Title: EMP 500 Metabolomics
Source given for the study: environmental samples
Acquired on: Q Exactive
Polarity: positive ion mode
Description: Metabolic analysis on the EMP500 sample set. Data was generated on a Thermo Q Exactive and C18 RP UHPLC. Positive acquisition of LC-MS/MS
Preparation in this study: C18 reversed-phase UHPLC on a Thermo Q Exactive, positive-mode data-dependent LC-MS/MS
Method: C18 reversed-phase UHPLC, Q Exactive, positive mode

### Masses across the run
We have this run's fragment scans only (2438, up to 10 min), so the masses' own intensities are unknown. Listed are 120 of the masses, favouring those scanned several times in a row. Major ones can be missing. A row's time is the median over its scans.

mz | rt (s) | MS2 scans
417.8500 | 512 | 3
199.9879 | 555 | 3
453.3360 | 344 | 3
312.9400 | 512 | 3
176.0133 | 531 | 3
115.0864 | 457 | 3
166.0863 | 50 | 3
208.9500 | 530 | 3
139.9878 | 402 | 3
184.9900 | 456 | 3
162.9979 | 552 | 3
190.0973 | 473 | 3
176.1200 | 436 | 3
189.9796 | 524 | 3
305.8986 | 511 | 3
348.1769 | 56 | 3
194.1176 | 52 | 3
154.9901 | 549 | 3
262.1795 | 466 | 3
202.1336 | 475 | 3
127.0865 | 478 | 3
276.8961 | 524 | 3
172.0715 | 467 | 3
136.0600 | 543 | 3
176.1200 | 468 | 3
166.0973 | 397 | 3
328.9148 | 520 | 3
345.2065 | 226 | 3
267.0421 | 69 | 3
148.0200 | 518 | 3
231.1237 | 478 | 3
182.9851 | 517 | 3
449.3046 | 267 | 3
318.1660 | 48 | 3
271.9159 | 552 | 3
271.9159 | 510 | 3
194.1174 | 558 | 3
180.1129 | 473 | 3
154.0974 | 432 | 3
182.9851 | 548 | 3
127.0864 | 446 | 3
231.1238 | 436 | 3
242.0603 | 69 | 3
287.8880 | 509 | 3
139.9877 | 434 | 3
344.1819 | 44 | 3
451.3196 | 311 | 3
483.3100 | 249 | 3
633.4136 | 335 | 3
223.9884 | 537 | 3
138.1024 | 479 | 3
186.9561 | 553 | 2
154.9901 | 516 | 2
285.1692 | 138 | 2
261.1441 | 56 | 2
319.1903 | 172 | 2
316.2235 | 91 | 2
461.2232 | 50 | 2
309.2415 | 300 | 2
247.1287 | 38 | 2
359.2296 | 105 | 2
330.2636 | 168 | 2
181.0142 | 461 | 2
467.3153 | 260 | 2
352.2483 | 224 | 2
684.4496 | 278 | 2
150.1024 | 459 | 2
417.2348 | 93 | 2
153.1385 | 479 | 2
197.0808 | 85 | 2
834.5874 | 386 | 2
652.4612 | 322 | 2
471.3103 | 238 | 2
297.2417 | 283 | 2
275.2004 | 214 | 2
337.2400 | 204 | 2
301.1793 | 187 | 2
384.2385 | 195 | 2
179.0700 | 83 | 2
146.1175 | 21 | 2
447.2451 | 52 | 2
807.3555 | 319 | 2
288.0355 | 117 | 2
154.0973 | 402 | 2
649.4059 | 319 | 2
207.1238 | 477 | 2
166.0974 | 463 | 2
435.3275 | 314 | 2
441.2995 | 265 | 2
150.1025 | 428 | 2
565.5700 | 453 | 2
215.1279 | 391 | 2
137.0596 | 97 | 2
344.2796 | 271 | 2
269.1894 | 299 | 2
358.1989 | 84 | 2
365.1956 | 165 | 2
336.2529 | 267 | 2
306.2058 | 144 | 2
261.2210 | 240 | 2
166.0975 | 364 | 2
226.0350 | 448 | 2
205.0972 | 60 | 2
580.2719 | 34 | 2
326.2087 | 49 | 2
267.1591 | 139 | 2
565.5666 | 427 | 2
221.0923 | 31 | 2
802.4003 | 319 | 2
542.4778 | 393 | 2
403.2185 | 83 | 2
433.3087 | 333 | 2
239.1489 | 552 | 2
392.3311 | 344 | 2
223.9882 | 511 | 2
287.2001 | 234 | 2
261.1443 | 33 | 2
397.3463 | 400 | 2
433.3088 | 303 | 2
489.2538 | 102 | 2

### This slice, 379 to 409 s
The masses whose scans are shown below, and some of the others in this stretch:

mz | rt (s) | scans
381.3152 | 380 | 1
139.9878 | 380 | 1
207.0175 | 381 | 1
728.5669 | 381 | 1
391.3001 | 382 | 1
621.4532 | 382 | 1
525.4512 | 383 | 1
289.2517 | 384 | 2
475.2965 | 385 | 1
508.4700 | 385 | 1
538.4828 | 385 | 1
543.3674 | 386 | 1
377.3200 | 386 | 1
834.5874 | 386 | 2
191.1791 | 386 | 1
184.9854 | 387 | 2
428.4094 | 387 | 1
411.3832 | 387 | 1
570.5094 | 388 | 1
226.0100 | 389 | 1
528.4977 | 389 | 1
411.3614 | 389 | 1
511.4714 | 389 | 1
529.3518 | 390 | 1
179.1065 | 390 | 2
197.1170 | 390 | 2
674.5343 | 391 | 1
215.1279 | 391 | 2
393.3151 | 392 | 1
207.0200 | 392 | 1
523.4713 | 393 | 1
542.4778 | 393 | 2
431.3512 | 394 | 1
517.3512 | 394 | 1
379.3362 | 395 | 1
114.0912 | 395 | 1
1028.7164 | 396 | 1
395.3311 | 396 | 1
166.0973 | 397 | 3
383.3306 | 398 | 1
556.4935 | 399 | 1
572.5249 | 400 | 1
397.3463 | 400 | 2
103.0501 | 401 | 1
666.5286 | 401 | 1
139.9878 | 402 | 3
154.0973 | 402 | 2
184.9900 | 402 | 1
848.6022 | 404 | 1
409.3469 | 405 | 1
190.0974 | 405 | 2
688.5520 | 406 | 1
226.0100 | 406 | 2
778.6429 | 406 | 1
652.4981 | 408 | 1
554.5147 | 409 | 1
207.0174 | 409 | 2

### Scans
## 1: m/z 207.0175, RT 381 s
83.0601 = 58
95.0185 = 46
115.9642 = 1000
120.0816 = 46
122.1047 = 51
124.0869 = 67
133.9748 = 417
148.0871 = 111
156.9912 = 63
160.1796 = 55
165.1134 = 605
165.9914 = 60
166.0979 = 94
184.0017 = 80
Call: Reads as inorganic or metal-containing ion. This scan alone may not settle the call.

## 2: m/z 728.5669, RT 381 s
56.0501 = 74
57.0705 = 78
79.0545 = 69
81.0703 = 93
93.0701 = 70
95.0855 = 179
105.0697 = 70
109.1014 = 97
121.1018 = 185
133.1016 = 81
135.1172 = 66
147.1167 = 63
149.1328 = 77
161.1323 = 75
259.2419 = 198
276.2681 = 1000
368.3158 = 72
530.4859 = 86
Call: [M+H]+ of HexCer 35:2;O3, C41H77NO9.
Fragment ions:
  368.3158 = C22H42NO3+
  276.2681 = C19H34N+
  259.2419 = C19H31+
  161.1323 = C12H17+
  149.1328 = C11H17+
  109.1014 = C8H13+
  105.0697 = C8H9+
  95.0855 = C7H11+
  93.0701 = C7H9+
  81.0703 = C6H9+
  79.0545 = C6H7+
  57.0705 = C4H9+
  56.0501 = C3H6N+

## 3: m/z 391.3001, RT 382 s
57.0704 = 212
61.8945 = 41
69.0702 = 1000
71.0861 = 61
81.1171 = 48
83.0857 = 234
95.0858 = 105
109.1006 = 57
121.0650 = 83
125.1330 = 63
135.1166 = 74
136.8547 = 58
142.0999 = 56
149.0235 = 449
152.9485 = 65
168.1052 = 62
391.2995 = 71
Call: By mass alone: 125.1330 C9H17+, 121.0650 C8H9O+, 109.1006 C8H13+, 95.0858 C7H11+, 83.0857 C6H11+, 71.0861 C5H11+, 69.0702 C5H9+, 57.0704 C4H9+.

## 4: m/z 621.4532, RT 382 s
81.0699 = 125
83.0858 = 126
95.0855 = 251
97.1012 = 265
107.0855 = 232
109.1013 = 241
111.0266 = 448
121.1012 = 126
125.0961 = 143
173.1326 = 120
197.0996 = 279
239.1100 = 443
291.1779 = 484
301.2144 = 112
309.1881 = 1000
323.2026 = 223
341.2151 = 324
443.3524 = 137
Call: By mass alone: 173.1326 C13H17+, 109.1013 C8H13+, 107.0855 C8H11+, 97.1012 C7H13+, 95.0855 C7H11+, 83.0858 C6H11+, 81.0699 C6H9+. Ranked ion formulas (unconfirmed): C37H65O5S+, score 0.19.

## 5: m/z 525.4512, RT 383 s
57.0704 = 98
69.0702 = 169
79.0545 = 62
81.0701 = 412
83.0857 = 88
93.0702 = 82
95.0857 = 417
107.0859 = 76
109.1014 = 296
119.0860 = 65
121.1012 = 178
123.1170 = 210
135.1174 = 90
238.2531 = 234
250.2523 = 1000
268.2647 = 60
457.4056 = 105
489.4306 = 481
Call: Neutral losses: 2 H2O to 489.4306. By mass alone: 123.1170 C9H15+, 119.0860 C9H11+, 109.1014 C8H13+, 107.0859 C8H11+, 95.0857 C7H11+, 93.0702 C7H9+, 83.0857 C6H11+, 81.0701 C6H9+, 79.0545 C6H7+, 69.0702 C5H9+, 57.0704 C4H9+.

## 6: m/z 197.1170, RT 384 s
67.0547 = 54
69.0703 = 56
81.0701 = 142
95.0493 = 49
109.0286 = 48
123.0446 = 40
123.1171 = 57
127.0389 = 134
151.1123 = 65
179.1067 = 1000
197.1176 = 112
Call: Likely formula C11H16O3 ([M+H]+, ion C11H17O3+).
Fragment ions:
  197.1176 = precursor
  179.1067 = C11H15O2+ (loss of H2O)
  151.1123 = C10H15O+ (loss of CH2O2)
  127.0389 = C6H7O3+ (loss of C5H10)
  123.1171 = C9H15+ (loss of C2H2O3)
  123.0446 = C7H7O2+ (loss of C4H10O)
  109.0286 = C6H5O2+ (loss of C5H12O)
  95.0493 = C6H7O+
  81.0701 = C6H9+
  69.0703 = C5H9+
  67.0547 = C5H7+
Candidates for C11H16O3 [M+H]+, with the chance of each:
  CCCCCc1cc(C)c(C(=O)O)o1 (in silico), p=0.17
  5-hexylfuran-2-carboxylic acid, CCCCCCc1ccc(C(=O)O)o1, p=0.11
  3-hexylfuran-2-carboxylic acid, CCCCCCc1ccoc1C(=O)O, p=0.03
  6-pentyl-2H-pyran-3-carboxylic acid, CCCCCC1=CC=C(C(=O)O)CO1, p=0.03
  something else, p=0.66

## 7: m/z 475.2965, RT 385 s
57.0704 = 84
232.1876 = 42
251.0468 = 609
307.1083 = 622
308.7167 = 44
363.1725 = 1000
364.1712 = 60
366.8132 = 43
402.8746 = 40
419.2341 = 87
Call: Tentatively bis(2,4-ditert-butylphenyl) hydrogen phosphate, CC(C)(C)c1ccc(OP(=O)(O)Oc2ccc(C(C)(C)C)cc2C(C)(C)C)c(C(C)(C)C)c1 (C28H43O4P, [M+H]+). Likely class: Organic phosphoric acids and derivatives.
Fragment ions:
  419.2341 = C24H36O4P+ (loss of C4H8)
  363.1725 = C20H28O4P+
  307.1083 = C16H20O4P+
  251.0468 = C12H12O4P+
  57.0704 = C4H9+
Candidates for C28H43O4P [M+H]+, with the chance of each:
  bis(2,4-ditert-butylphenyl) hydrogen phosphate, CC(C)(C)c1ccc(OP(=O)(O)Oc2ccc(C(C)(C)C)cc2C(C)(C)C)c(C(C)(C)C)c1, p=0.58
  something else, p=0.42

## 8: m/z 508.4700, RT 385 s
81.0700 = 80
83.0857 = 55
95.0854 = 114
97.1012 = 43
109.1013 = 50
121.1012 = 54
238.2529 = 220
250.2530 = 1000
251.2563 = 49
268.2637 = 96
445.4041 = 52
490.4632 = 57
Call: [M+H]+ of Cer 32:2;O2, C32H61NO3.
Fragment ions:
  490.4632 = C32H60NO2+ (loss of H2O)
  445.4041 = C30H53O2+
  268.2637 = C17H34NO+
  250.2530 = C17H32N+
  238.2529 = C16H32N+
  109.1013 = C8H13+
  97.1012 = C7H13+
  95.0854 = C7H11+
  83.0857 = C6H11+
  81.0700 = C6H9+

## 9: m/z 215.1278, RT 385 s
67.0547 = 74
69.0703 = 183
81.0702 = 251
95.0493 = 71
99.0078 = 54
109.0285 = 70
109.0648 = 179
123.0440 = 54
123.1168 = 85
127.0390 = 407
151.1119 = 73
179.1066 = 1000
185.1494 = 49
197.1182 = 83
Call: Likely formula C11H18O4 ([M+H]+, ion C11H19O4+).
Fragment ions:
  197.1182 = C11H17O3+ (loss of H2O)
  179.1066 = C11H15O2+ (loss of 2 H2O)
  151.1119 = C10H15O+ (loss of CH2O2 + H2O)
  127.0390 = C6H7O3+ (loss of C5H12O)
  123.1168 = C9H15+ (loss of C2H4O4)
  109.0648 = C7H9O+
  109.0285 = C6H5O2+
  99.0078 = C4H3O3+
  95.0493 = C6H7O+
  81.0702 = C6H9+
  69.0703 = C5H9+
  67.0547 = C5H7+
Candidates for C11H18O4 [M+H]+, with the chance of each:
  Hexitronic acid, CCC(O)CCCC1=C(O)C(C)OC1=O, p=0.07
  CCCCCC(O)C1=C(C)C(O)OC1=O (in silico), p=0.04
  something else, p=0.89

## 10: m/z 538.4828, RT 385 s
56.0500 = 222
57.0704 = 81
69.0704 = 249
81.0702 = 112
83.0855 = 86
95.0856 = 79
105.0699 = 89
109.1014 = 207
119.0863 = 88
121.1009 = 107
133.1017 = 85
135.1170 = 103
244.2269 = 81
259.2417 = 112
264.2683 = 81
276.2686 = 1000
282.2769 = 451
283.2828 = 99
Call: The ion is C33H64NO4+.
Fragment ions:
  276.2686 = C19H34N+
  264.2683 = C18H34N+
  259.2417 = C19H31+
  244.2269 = C14H30NO2+
  119.0863 = C9H11+
  109.1014 = C8H13+
  105.0699 = C8H9+
  95.0856 = C7H11+
  83.0855 = C6H11+
  81.0702 = C6H9+
  69.0704 = C5H9+
  57.0704 = C4H9+
  56.0500 = C3H6N+

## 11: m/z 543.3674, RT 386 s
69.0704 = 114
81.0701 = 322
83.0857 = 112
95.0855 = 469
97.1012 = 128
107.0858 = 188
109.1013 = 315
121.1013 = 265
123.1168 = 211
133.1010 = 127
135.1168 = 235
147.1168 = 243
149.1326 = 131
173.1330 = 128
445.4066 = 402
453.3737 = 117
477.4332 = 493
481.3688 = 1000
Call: Tentative composition C33H51O6+.
Fragment ions:
  481.3688 = C32H49O3+ (loss of CH2O3)
  453.3737 = C31H49O2+ (loss of C2H2O4)
  173.1330 = C13H17+
  149.1326 = C11H17+
  123.1168 = C9H15+
  109.1013 = C8H13+
  107.0858 = C8H11+
  97.1012 = C7H13+
  95.0855 = C7H11+
  83.0857 = C6H11+
  81.0701 = C6H9+
  69.0704 = C5H9+

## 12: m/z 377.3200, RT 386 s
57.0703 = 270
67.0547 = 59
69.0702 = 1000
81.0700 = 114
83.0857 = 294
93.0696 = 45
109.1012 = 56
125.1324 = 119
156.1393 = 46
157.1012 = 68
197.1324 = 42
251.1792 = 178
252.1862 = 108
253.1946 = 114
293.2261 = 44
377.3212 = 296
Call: The ion is C28H41+. Likely class: Steroids and steroid derivatives.
Fragment ions:
  377.3212 = precursor
  293.2261 = C22H29+ (loss of C6H12)
  253.1946 = C19H25+
  252.1862 = C19H24+•
  251.1792 = C19H23+
  197.1324 = C15H17+
  157.1012 = C12H13+
  125.1324 = C9H17+
  109.1012 = C8H13+
  93.0696 = C7H9+
  83.0857 = C6H11+
  81.0700 = C6H9+
  69.0702 = C5H9+
  67.0547 = C5H7+
  57.0703 = C4H9+

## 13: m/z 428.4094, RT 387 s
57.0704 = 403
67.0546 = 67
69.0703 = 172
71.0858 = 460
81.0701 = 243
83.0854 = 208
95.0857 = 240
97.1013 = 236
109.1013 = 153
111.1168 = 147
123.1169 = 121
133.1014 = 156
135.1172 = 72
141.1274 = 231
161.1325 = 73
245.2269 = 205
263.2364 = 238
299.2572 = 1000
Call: Likely formula C26H50O3 ([M+NH4]+, ion C26H54NO3+).
Fragment ions:
  299.2572 = C18H35O3+
  161.1325 = C12H17+
  141.1274 = C9H17O+
  123.1169 = C9H15+
  111.1168 = C8H15+
  109.1013 = C8H13+
  97.1013 = C7H13+
  95.0857 = C7H11+
  83.0854 = C6H11+
  81.0701 = C6H9+
  71.0858 = C5H11+
  69.0703 = C5H9+
  67.0546 = C5H7+
  57.0704 = C4H9+

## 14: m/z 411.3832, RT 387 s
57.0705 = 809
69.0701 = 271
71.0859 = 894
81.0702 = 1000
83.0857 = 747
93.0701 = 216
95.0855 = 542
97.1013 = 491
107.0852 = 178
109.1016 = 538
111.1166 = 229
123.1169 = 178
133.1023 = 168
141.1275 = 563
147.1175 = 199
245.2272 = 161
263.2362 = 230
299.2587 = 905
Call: Comes out with scan 13, and together they fit one molecule, C26H50O3, as [M+NH4]+ there and [M+H]+ here. That would make the ion C26H51O3+.
Fragment ions:
  299.2587 = C18H35O3+
  141.1275 = C9H17O+
  123.1169 = C9H15+
  111.1166 = C8H15+
  109.1016 = C8H13+
  107.0852 = C8H11+
  97.1013 = C7H13+
  95.0855 = C7H11+
  93.0701 = C7H9+
  83.0857 = C6H11+
  81.0702 = C6H9+
  71.0859 = C5H11+
  69.0701 = C5H9+
  57.0705 = C4H9+

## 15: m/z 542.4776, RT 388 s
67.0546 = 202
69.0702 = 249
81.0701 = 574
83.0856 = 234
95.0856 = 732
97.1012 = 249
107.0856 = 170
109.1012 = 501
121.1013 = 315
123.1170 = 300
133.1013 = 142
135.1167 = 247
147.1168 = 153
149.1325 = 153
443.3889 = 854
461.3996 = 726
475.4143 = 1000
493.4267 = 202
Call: Tentative composition C32H64NO5+.
Fragment ions:
  493.4267 = C31H57O4+
  475.4143 = C31H55O3+
  461.3996 = C30H53O3+
  443.3889 = C30H51O2+
  149.1325 = C11H17+
  123.1170 = C9H15+
  109.1012 = C8H13+
  107.0856 = C8H11+
  97.1012 = C7H13+
  95.0856 = C7H11+
  83.0856 = C6H11+
  81.0701 = C6H9+
  69.0702 = C5H9+
  67.0546 = C5H7+

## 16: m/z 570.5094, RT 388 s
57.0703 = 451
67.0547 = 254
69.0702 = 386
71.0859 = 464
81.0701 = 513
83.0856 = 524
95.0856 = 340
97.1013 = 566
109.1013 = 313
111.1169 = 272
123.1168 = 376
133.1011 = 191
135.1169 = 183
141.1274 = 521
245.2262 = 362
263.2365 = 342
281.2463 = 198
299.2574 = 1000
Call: Likely formula C34H64O5 ([M+NH4]+, ion C34H68NO5+). Likely class: Glycerolipids.
Fragment ions:
  299.2574 = C18H35O3+
  281.2463 = C18H33O2+
  263.2365 = C18H31O+
  245.2262 = C18H29+
  141.1274 = C9H17O+
  123.1168 = C9H15+
  111.1169 = C8H15+
  109.1013 = C8H13+
  97.1013 = C7H13+
  95.0856 = C7H11+
  83.0856 = C6H11+
  81.0701 = C6H9+
  71.0859 = C5H11+
  69.0702 = C5H9+
  67.0547 = C5H7+
  57.0703 = C4H9+

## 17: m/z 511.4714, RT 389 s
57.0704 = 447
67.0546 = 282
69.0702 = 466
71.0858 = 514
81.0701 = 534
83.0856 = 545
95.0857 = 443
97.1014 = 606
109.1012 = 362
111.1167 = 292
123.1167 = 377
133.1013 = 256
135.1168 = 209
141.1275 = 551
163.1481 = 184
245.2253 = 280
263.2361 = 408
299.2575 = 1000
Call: Tentative composition C32H63O4+.
Fragment ions:
  299.2575 = C18H35O3+
  263.2361 = C18H31O+
  245.2253 = C18H29+
  163.1481 = C12H19+
  141.1275 = C9H17O+
  123.1167 = C9H15+
  111.1167 = C8H15+
  109.1012 = C8H13+
  97.1014 = C7H13+
  95.0857 = C7H11+
  83.0856 = C6H11+
  81.0701 = C6H9+
  71.0858 = C5H11+
  69.0702 = C5H9+
  67.0546 = C5H7+
  57.0704 = C4H9+

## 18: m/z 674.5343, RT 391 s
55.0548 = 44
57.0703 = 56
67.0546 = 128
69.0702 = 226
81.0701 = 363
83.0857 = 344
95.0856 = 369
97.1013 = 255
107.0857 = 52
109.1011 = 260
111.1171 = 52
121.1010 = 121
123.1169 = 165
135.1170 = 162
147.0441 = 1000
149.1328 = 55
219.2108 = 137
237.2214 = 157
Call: By mass alone: 149.1328 C11H17+, 123.1169 C9H15+, 111.1171 C8H15+, 109.1011 C8H13+, 107.0857 C8H11+, 97.1013 C7H13+, 95.0856 C7H11+, 83.0857 C6H11+, 81.0701 C6H9+, 69.0702 C5H9+, 67.0546 C5H7+, 57.0703 C4H9+.

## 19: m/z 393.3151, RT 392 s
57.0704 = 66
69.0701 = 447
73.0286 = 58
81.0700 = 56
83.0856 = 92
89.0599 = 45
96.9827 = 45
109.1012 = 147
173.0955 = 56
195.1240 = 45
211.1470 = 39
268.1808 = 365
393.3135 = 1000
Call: The ion is C28H41O+. Likely class: Steroids and steroid derivatives.
Fragment ions:
  393.3135 = precursor
  173.0955 = C12H13O+
  109.1012 = C8H13+
  83.0856 = C6H11+
  81.0700 = C6H9+
  69.0701 = C5H9+
  57.0704 = C4H9+
Candidates for C28H40O [M+H]+, with the chance of each:
  CC(C)C(C)C=CC(C)C1CC=C2C3=C(CCC21C)C1(C)CCC(=O)C=C1CC3 (in silico), p=0.10
  something else, p=0.90

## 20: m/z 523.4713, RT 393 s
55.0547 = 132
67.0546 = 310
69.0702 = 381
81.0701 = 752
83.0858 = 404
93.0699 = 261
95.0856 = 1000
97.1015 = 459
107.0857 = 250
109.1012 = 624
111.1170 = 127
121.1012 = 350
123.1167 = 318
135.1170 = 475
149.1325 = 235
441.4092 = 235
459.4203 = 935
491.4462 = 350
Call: The ion is C33H63O4+.
Fragment ions:
  491.4462 = C32H59O3+ (loss of CH4O)
  459.4203 = C31H55O2+
  441.4092 = C31H53O+
  149.1325 = C11H17+
  123.1167 = C9H15+
  111.1170 = C8H15+
  109.1012 = C8H13+
  107.0857 = C8H11+
  97.1015 = C7H13+
  95.0856 = C7H11+
  93.0699 = C7H9+
  83.0858 = C6H11+
  81.0701 = C6H9+
  69.0702 = C5H9+
  67.0546 = C5H7+
  55.0547 = C4H7+

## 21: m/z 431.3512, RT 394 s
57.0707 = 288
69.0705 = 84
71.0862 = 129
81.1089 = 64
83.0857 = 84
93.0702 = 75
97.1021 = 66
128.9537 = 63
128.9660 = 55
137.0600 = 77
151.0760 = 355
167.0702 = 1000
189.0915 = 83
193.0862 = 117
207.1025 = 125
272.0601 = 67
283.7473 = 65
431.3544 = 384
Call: Tentative composition C28H47O3+.
Fragment ions:
  431.3544 = precursor
  207.1025 = C12H15O3+
  193.0862 = C11H13O3+
  189.0915 = C12H13O2+
  167.0702 = C9H11O3+
  151.0760 = C9H11O2+
  137.0600 = C8H9O2+
  97.1021 = C7H13+
  93.0702 = C7H9+
  83.0857 = C6H11+
  71.0862 = C5H11+
  69.0705 = C5H9+
  57.0707 = C4H9+

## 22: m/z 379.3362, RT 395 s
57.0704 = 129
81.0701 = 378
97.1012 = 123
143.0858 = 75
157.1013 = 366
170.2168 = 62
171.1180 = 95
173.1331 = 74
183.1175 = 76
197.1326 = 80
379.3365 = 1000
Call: The ion is C28H43+. Likely class: Steroids and steroid derivatives.
Fragment ions:
  379.3365 = precursor
  197.1326 = C15H17+
  183.1175 = C14H15+
  173.1331 = C13H17+
  157.1013 = C12H13+
  143.0858 = C11H11+
  97.1012 = C7H13+
  81.0701 = C6H9+
  57.0704 = C4H9+

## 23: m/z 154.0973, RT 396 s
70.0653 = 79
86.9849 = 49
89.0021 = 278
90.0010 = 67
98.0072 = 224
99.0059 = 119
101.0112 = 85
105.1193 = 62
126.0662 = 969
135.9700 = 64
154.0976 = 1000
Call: The ion is C7H12N3O+.
Fragment ions:
  154.0976 = precursor
  126.0662 = C5H8N3O+ (loss of C2H4)
  70.0653 = C4H8N+ (loss of C3H4N2O)

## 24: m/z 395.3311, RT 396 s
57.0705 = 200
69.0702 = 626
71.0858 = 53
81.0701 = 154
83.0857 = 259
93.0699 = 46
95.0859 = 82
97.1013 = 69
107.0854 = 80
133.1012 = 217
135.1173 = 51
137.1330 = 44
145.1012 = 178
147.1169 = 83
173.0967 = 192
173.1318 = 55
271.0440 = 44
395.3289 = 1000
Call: The ion is C28H43O+. Likely class: Steroids and steroid derivatives.
Fragment ions:
  395.3289 = precursor
  173.1318 = C13H17+
  173.0967 = C12H13O+
  137.1330 = C10H17+
  107.0854 = C8H11+
  97.1013 = C7H13+
  95.0859 = C7H11+
  93.0699 = C7H9+
  83.0857 = C6H11+
  81.0701 = C6H9+
  71.0858 = C5H11+
  69.0702 = C5H9+
  57.0705 = C4H9+

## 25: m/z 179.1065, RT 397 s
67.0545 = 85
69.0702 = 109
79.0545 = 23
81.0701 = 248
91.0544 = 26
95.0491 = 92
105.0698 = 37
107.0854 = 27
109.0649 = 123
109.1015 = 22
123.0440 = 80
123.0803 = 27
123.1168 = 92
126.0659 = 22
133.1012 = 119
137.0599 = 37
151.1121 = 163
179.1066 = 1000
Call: This mass peaks at the same time as that of scan 6, and the two masses fit one molecule, C11H16O3, as [M+H]+ there and [M+H-H2O]+ here. The ion is then C11H15O2+.
Fragment ions:
  179.1066 = precursor
  151.1121 = C10H15O+ (loss of CO)
  137.0599 = C8H9O2+ (loss of C3H6)
  123.1168 = C9H15+ (loss of C2O2)
  123.0803 = C8H11O+ (loss of C3H4O)
  123.0440 = C7H7O2+ (loss of C4H8)
  109.1015 = C8H13+ (loss of C3H2O2)
  109.0649 = C7H9O+ (loss of C4H6O)
  107.0854 = C8H11+ (loss of C3H4O2)
  105.0698 = C8H9+ (loss of C3H6O2)
  95.0491 = C6H7O+ (loss of C5H8O)
  91.0544 = C7H7+ (loss of C4H8O2)
  81.0701 = C6H9+ (loss of C5H6O2)
  79.0545 = C6H7+
  69.0702 = C5H9+
  67.0545 = C5H7+

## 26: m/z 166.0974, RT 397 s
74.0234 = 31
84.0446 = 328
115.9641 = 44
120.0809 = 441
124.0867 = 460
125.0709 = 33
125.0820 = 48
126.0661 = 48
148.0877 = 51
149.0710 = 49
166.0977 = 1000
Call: Likely formula C8H11N3O ([M+H]+, ion C8H12N3O+).
Fragment ions:
  166.0977 = precursor
  149.0710 = C8H9N2O+ (loss of NH3)
  148.0877 = C8H10N3+ (loss of H2O)
  126.0661 = C5H8N3O+ (loss of C3H4)
  125.0709 = C6H9N2O+ (loss of C2H3N)
  124.0867 = C6H10N3+ (loss of C2H2O)
  84.0446 = C4H6NO+ (loss of C4H6N2)
Candidates for C8H11N3O [M+H]+, with the chance of each:
  N-(2,5-dimethylpyrimidin-4-yl)acetamide, CC(=O)Nc1nc(C)ncc1C (in silico), p=0.08
  N-(4,6-dimethylpyrimidin-2-yl)acetamide, CC(=O)Nc1nc(C)cc(C)n1, p=0.03
  something else, p=0.89

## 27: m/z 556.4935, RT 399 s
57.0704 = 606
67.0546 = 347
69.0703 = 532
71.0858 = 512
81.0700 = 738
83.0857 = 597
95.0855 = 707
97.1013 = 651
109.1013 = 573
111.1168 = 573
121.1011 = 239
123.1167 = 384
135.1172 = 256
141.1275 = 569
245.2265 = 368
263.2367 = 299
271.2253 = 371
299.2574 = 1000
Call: Ranked ion formulas (unconfirmed): C33H66NO5+, score 0.89. Top candidate: [M+NH4]+ of C33H62O5. If C33H66NO5+: peaks explained: 299.2574 C18H35O3+, 263.2367 C18H31O+, 245.2265 C18H29+, 141.1275 C9H17O+, 123.1167 C9H15+, 111.1168 C8H15+, 109.1013 C8H13+, 97.1013 C7H13+, 95.0855 C7H11+, 83.0857 C6H11+, 81.0700 C6H9+, 71.0858 C5H11+, 69.0703 C5H9+, 67.0546 C5H7+, 57.0704 C4H9+.

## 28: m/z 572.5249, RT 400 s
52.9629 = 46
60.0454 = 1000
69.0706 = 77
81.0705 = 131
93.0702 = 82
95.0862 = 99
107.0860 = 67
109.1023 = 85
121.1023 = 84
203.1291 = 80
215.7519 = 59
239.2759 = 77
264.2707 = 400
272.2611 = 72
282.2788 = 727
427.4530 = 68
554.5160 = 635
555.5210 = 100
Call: Likely formula C34H69NO5 ([M+H]+, ion C34H70NO5+). Likely class: Sphingolipids.
Fragment ions:
  554.5160 = C34H68NO4+ (loss of H2O)
  427.4530 = C28H59O2+
  282.2788 = C18H36NO+
  203.1291 = C10H19O4+
  107.0860 = C8H11+
  95.0862 = C7H11+
  93.0702 = C7H9+
  81.0705 = C6H9+
  69.0706 = C5H9+
  60.0454 = C2H6NO+

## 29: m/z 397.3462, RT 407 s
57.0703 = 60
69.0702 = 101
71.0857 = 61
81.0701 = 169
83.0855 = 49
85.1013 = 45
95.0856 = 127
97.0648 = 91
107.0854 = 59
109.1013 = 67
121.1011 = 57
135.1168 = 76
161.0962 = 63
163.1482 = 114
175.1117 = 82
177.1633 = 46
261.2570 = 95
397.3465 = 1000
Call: Likely formula C28H44O ([M+H]+, ion C28H45O+).
Fragment ions:
  397.3465 = precursor
  261.2570 = C19H33+
  177.1633 = C13H21+
  175.1117 = C12H15O+
  163.1482 = C12H19+
  161.0962 = C11H13O+
  109.1013 = C8H13+
  107.0854 = C8H11+
  97.0648 = C6H9O+
  95.0856 = C7H11+
  85.1013 = C6H13+
  83.0855 = C6H11+
  81.0701 = C6H9+
  71.0857 = C5H11+
  69.0702 = C5H9+
  57.0703 = C4H9+
Candidates for C28H44O [M+H]+, with the chance of each:
  campesta-3,5-dien-7-one, CC(C)C(C)CCC(C)C1CCC2C3C(=O)C=C4C=CCCC4(C)C3CCC12C, p=0.10
  something else, p=0.90

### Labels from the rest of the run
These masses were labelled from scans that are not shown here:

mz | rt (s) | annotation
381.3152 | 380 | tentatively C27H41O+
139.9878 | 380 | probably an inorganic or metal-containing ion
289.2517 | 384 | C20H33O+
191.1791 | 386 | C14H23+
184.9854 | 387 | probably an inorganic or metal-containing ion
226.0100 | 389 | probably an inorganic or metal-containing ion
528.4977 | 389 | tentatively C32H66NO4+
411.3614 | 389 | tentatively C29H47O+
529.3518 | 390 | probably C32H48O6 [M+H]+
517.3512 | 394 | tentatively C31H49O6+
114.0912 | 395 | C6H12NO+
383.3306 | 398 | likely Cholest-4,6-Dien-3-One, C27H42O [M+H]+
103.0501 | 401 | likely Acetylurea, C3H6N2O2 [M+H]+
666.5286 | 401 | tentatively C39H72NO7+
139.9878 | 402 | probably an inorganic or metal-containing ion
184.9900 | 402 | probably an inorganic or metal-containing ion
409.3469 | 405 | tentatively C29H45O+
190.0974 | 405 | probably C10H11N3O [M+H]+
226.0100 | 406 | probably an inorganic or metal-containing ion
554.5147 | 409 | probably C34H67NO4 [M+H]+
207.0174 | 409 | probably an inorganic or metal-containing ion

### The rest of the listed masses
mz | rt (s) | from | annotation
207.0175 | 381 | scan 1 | probably an inorganic or metal-containing ion
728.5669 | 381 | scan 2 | HexCer 35:2;O3, C41H77NO9 [M+H]+
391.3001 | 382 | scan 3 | no label
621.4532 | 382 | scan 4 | no label
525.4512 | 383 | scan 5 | no label
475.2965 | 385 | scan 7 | tentatively bis(2,4-ditert-butylphenyl) hydrogen phosphate, C28H43O4P [M+H]+, usually a lab contaminant
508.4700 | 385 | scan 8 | Cer 32:2;O2, C32H61NO3 [M+H]+
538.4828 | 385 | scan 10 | C33H64NO4+
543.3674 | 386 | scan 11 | tentatively C33H51O6+
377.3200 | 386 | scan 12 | C28H41+
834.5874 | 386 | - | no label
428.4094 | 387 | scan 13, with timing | probably [M+NH4]+ of the molecule that gives 411.3832 (C26H50O3)
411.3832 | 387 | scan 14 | probably C26H50O3 [M+H]+
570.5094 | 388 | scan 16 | probably C34H64O5 [M+NH4]+
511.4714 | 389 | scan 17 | tentatively C32H63O4+
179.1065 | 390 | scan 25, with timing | probably [M+H-2H2O]+ of the molecule that gives 215.1279 (C11H18O4)
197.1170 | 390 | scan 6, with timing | probably [M+H-H2O]+ of the molecule that gives 215.1279 (C11H18O4)
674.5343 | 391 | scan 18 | no label
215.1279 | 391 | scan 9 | probably C11H18O4 [M+H]+
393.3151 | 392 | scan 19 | C28H41O+
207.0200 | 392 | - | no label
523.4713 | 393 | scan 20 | C33H63O4+
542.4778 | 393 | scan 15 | tentatively C32H64NO5+
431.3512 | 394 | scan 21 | tentatively C28H47O3+
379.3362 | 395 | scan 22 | C28H43+
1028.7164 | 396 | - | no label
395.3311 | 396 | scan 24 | C28H43O+
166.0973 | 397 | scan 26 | probably C8H11N3O [M+H]+
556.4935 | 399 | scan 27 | no label
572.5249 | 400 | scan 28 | probably C34H69NO5 [M+H]+
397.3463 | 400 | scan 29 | probably C28H44O [M+H]+
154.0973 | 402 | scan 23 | C7H12N3O+
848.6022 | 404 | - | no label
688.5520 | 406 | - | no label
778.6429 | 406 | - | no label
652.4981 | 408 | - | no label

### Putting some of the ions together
- At 387 s, 2 masses probably come from one molecule, C26H50O3: 411.3832 [M+H]+ and 428.4094 [M+NH4]+.
- At 391 s, 3 masses probably come from one molecule, C11H18O4: 215.1279 [M+H]+, 197.1170 [M+H-H2O]+ and 179.1065 [M+H-2H2O]+.